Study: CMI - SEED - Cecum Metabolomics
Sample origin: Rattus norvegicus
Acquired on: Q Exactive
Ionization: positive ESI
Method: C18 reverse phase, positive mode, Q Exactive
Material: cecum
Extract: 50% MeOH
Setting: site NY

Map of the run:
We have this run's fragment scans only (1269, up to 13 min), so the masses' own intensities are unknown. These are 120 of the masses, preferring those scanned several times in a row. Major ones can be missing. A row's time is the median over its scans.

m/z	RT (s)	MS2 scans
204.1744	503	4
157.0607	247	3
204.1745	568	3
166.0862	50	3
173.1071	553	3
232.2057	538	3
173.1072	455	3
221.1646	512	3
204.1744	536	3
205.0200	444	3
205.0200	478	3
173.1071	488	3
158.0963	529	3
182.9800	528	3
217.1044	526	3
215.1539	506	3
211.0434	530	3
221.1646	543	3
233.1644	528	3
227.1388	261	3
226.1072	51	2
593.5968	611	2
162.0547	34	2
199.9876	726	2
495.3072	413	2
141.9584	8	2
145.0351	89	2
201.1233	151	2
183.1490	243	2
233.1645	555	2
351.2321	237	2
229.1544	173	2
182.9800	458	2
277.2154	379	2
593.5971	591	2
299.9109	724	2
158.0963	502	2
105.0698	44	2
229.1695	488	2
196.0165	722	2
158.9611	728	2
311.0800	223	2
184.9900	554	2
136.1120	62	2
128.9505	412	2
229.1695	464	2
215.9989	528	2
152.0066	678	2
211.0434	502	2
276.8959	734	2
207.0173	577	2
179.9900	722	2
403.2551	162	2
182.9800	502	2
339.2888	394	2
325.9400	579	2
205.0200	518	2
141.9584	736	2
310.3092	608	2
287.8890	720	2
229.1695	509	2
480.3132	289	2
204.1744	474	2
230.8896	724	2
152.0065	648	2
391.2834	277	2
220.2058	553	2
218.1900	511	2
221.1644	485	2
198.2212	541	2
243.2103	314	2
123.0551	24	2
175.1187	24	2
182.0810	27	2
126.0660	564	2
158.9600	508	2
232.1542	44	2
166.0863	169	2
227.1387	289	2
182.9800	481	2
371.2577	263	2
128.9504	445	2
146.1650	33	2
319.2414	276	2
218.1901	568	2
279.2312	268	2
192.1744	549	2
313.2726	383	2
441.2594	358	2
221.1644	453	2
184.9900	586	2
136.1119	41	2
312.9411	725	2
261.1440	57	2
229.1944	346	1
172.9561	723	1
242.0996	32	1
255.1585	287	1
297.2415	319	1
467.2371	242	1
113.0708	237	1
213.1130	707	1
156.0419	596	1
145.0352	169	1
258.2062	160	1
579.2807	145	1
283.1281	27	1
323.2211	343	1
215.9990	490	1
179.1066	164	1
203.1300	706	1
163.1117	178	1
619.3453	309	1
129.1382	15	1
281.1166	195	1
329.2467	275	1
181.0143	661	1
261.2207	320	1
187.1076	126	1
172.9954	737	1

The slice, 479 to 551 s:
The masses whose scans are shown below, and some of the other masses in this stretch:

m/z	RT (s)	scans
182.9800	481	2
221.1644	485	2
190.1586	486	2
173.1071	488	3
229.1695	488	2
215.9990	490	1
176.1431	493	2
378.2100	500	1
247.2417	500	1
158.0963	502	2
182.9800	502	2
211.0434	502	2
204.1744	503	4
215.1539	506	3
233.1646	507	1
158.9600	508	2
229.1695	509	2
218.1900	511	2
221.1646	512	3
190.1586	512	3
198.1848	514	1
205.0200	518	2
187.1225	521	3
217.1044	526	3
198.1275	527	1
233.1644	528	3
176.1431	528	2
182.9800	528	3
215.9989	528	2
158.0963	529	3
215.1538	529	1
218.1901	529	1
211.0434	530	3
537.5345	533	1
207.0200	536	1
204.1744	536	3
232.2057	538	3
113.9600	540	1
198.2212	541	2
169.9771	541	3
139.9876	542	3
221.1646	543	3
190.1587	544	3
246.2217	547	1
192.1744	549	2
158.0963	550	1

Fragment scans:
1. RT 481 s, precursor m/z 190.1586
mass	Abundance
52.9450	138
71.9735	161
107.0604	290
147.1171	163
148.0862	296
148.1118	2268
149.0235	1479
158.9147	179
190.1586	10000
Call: Ion formula C13H20N+; adduct and structure open.
Structure candidates for C13H19N [M+H]+, most likely first:
  3,3-dimethyl-6-propan-2-yl-1,2-dihydroindole, CC(C)c1ccc2c(c1)NCC2(C)C: 4%
  2-methyl-8-propan-2-yl-1,2,3,4-tetrahydroquinoline, CC1CCc2cccc(C(C)C)c2N1: 4%
  3,3-dimethyl-7-propan-2-yl-1,2-dihydroindole, CC(C)c1cccc2c1NCC2(C)C: 4%
  something else: 88%
Assigned peaks:
  147.1171 C11H15+ (loss of C2H5N)
  148.1118 C10H14N+ (loss of C3H6)
  190.1586 C13H20N+ (precursor)

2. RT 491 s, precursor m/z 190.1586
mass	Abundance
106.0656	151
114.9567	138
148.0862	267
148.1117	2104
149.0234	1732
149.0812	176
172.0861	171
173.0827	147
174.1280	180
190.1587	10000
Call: Ion formula C13H20N+; adduct and structure open.
Structure candidates for C13H19N [M+H]+, most likely first:
  3,3-dimethyl-6-propan-2-yl-1,2-dihydroindole, CC(C)c1ccc2c(c1)NCC2(C)C: 4%
  2-methyl-8-propan-2-yl-1,2,3,4-tetrahydroquinoline, CC1CCc2cccc(C(C)C)c2N1: 4%
  3,3-dimethyl-7-propan-2-yl-1,2-dihydroindole, CC(C)c1cccc2c1NCC2(C)C: 4%
  something else: 88%
Assigned peaks:
  106.0656 C7H8N+ (loss of C6H12)
  148.1117 C10H14N+ (loss of C3H6)
  174.1280 C12H16N+ (loss of CH4)
  190.1587 C13H20N+ (precursor)

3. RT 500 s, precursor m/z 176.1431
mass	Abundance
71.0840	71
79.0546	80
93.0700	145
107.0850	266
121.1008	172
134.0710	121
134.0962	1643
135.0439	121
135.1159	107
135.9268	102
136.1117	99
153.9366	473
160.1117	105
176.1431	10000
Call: Ion formula C12H18N+; adduct and structure open.
Assigned peaks:
  79.0546 C6H7+ (loss of C6H11N)
  93.0700 C7H9+ (loss of C5H9N)
  107.0850 C8H11+ (loss of C4H7N)
  121.1008 C9H13+ (loss of C3H5N)
  134.0962 C9H12N+ (loss of C3H6)
  135.1159 C10H15+ (loss of C2H3N)
  136.1117 C9H14N+ (loss of C3H4)
  160.1117 C11H14N+ (loss of CH4)
  176.1431 C12H18N+ (precursor)

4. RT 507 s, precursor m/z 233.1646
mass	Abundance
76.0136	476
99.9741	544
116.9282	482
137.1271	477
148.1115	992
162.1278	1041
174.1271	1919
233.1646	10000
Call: Ion formula C14H21N2O+; adduct and structure open.
Assigned peaks:
  148.1115 C10H14N+ (loss of C4H7NO)
  162.1278 C11H16N+ (loss of C3H5NO)
  174.1271 C12H16N+ (loss of C2H5NO)
  233.1646 C14H21N2O+ (precursor)

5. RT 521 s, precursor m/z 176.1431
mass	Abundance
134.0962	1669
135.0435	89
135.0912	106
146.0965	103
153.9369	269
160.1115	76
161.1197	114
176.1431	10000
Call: Ion formula C12H18N+; adduct and structure open.
Assigned peaks:
  134.0962 C9H12N+ (loss of C3H6)
  146.0965 C10H12N+ (loss of C2H6)
  160.1115 C11H14N+ (loss of CH4)
  176.1431 C12H18N+ (precursor)

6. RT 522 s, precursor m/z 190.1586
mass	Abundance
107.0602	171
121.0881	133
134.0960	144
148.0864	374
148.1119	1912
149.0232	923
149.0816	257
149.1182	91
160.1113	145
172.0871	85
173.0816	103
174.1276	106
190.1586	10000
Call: Ion formula C13H20N+; adduct and structure open.
Structure candidates for C13H19N [M+H]+, most likely first:
  3,3-dimethyl-6-propan-2-yl-1,2-dihydroindole, CC(C)c1ccc2c(c1)NCC2(C)C: 4%
  2-methyl-8-propan-2-yl-1,2,3,4-tetrahydroquinoline, CC1CCc2cccc(C(C)C)c2N1: 4%
  3,3-dimethyl-7-propan-2-yl-1,2-dihydroindole, CC(C)c1cccc2c1NCC2(C)C: 4%
  something else: 88%
Assigned peaks:
  134.0960 C9H12N+ (loss of C4H8)
  148.1119 C10H14N+ (loss of C3H6)
  160.1113 C11H14N+ (loss of C2H6)
  174.1276 C12H16N+ (loss of CH4)
  190.1586 C13H20N+ (precursor)

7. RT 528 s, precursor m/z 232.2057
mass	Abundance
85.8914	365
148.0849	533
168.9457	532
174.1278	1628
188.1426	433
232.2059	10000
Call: Ion formula C16H26N+; adduct and structure open.
Assigned peaks:
  174.1278 C12H16N+ (loss of C4H10)
  188.1426 C13H18N+ (loss of C3H8)
  232.2059 C16H26N+ (precursor)

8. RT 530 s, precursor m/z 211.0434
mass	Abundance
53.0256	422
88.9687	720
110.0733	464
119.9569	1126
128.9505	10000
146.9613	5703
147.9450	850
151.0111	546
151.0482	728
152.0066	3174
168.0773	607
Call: Likely inorganic or metal-containing ion.

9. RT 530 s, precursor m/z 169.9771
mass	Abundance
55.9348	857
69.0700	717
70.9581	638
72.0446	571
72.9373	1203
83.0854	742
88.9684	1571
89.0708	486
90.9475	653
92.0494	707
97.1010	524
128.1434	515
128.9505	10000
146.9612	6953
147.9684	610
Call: Likely inorganic or metal-containing ion.

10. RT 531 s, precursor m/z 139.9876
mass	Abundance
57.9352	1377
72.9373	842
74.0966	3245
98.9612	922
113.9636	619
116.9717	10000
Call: Likely inorganic or metal-containing ion. This scan alone may not settle the call.

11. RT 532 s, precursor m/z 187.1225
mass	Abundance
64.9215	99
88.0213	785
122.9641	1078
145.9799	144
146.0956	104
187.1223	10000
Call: Best ion formula, uncertain: C12H15N2+. Another ion of the same compound would help confirm this.

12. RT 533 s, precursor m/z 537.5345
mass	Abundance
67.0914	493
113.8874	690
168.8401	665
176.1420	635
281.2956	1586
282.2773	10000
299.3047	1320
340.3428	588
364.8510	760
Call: Ion formula C34H69N2O2+; adduct and structure open. This scan alone may not settle the call.

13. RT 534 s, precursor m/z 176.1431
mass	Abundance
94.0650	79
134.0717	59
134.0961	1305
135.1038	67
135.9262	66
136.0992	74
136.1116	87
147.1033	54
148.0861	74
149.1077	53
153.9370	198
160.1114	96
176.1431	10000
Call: Ion formula C12H18N+; adduct and structure open.
Assigned peaks:
  94.0650 C6H8N+ (loss of C6H10)
  134.0961 C9H12N+ (loss of C3H6)
  136.1116 C9H14N+ (loss of C3H4)
  160.1114 C11H14N+ (loss of CH4)
  176.1431 C12H18N+ (precursor)

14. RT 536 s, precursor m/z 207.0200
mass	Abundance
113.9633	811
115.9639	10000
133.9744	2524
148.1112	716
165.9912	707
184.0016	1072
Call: Likely inorganic or metal-containing ion. This scan alone may not settle the call.

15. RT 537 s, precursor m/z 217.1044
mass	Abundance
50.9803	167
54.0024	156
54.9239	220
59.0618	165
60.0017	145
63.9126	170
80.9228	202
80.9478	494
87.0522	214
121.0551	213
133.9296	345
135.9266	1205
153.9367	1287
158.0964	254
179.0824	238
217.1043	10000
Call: Likely inorganic or metal-containing ion. This scan alone may not settle the call.

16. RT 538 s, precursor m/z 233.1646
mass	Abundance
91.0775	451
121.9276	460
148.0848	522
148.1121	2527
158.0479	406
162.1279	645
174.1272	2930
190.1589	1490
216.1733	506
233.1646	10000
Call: C14H21N2O+; most likely C14H20N2O as [M+H]+. No structure assigned.
Assigned peaks:
  148.1121 C10H14N+ (loss of C4H7NO)
  162.1279 C11H16N+ (loss of C3H5NO)
  174.1272 C12H16N+ (loss of C2H5NO)
  190.1589 C13H20N+ (loss of HNCO)
  233.1646 C14H21N2O+ (precursor)

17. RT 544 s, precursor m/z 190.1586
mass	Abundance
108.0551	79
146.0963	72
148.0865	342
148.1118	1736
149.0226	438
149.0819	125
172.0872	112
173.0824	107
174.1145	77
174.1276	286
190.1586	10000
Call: Ion formula C13H20N+; adduct and structure open.
Structure candidates for C13H19N [M+H]+, most likely first:
  3,3-dimethyl-6-propan-2-yl-1,2-dihydroindole, CC(C)c1ccc2c(c1)NCC2(C)C: 4%
  2-methyl-8-propan-2-yl-1,2,3,4-tetrahydroquinoline, CC1CCc2cccc(C(C)C)c2N1: 4%
  3,3-dimethyl-7-propan-2-yl-1,2-dihydroindole, CC(C)c1cccc2c1NCC2(C)C: 4%
  something else: 88%
Assigned peaks:
  146.0963 C10H12N+ (loss of C3H8)
  148.1118 C10H14N+ (loss of C3H6)
  174.1276 C12H16N+ (loss of CH4)
  190.1586 C13H20N+ (precursor)

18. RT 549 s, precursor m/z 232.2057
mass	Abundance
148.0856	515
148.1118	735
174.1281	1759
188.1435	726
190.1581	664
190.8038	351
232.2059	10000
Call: Ion formula C16H26N+; adduct and structure open.
Assigned peaks:
  148.1118 C10H14N+ (loss of C6H12)
  174.1281 C12H16N+ (loss of C4H10)
  188.1435 C13H18N+ (loss of C3H8)
  190.1581 C13H20N+ (loss of C3H6)
  232.2059 C16H26N+ (precursor)

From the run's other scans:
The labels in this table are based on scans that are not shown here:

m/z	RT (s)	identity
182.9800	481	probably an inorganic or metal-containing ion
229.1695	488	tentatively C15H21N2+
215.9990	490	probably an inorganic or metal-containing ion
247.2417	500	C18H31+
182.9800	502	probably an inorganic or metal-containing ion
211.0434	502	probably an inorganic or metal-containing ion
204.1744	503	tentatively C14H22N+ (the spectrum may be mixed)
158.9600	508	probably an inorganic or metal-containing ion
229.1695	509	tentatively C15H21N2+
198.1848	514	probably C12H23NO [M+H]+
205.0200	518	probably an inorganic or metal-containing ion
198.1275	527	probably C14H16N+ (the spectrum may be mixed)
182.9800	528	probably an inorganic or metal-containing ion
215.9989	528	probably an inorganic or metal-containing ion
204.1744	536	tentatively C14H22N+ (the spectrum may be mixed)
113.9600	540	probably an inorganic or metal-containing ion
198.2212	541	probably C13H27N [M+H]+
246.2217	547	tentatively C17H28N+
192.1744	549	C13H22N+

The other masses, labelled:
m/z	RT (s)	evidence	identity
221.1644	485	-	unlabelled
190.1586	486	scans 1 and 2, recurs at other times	C13H20N+ (perhaps background, or a peak's tail)
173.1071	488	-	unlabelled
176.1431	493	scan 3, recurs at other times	C12H18N+ (perhaps background, or a peak's tail)
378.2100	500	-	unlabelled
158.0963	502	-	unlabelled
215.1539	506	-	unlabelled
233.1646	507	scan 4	C14H21N2O+
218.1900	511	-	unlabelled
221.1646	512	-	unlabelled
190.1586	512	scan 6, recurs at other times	C13H20N+ (perhaps background, or a peak's tail)
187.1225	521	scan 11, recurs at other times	tentatively C12H15N2+ (perhaps background, or a peak's tail)
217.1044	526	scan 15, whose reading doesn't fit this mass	unlabelled
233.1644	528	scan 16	probably C14H20N2O [M+H]+
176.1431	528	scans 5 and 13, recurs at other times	C12H18N+ (perhaps background, or a peak's tail)
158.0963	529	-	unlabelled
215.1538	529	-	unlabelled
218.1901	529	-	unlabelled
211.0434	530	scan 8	probably an inorganic or metal-containing ion
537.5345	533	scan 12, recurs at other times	probably C34H69N2O2+ (perhaps background, or a peak's tail)
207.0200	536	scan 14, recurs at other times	probably an inorganic or metal-containing ion (perhaps background, or a peak's tail)
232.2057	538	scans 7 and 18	C16H26N+
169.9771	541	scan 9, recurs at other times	probably an inorganic or metal-containing ion (perhaps background, or a peak's tail)
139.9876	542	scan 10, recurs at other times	probably an inorganic or metal-containing ion (perhaps background, or a peak's tail)
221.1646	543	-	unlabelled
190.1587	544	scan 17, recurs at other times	C13H20N+ (perhaps background, or a peak's tail)
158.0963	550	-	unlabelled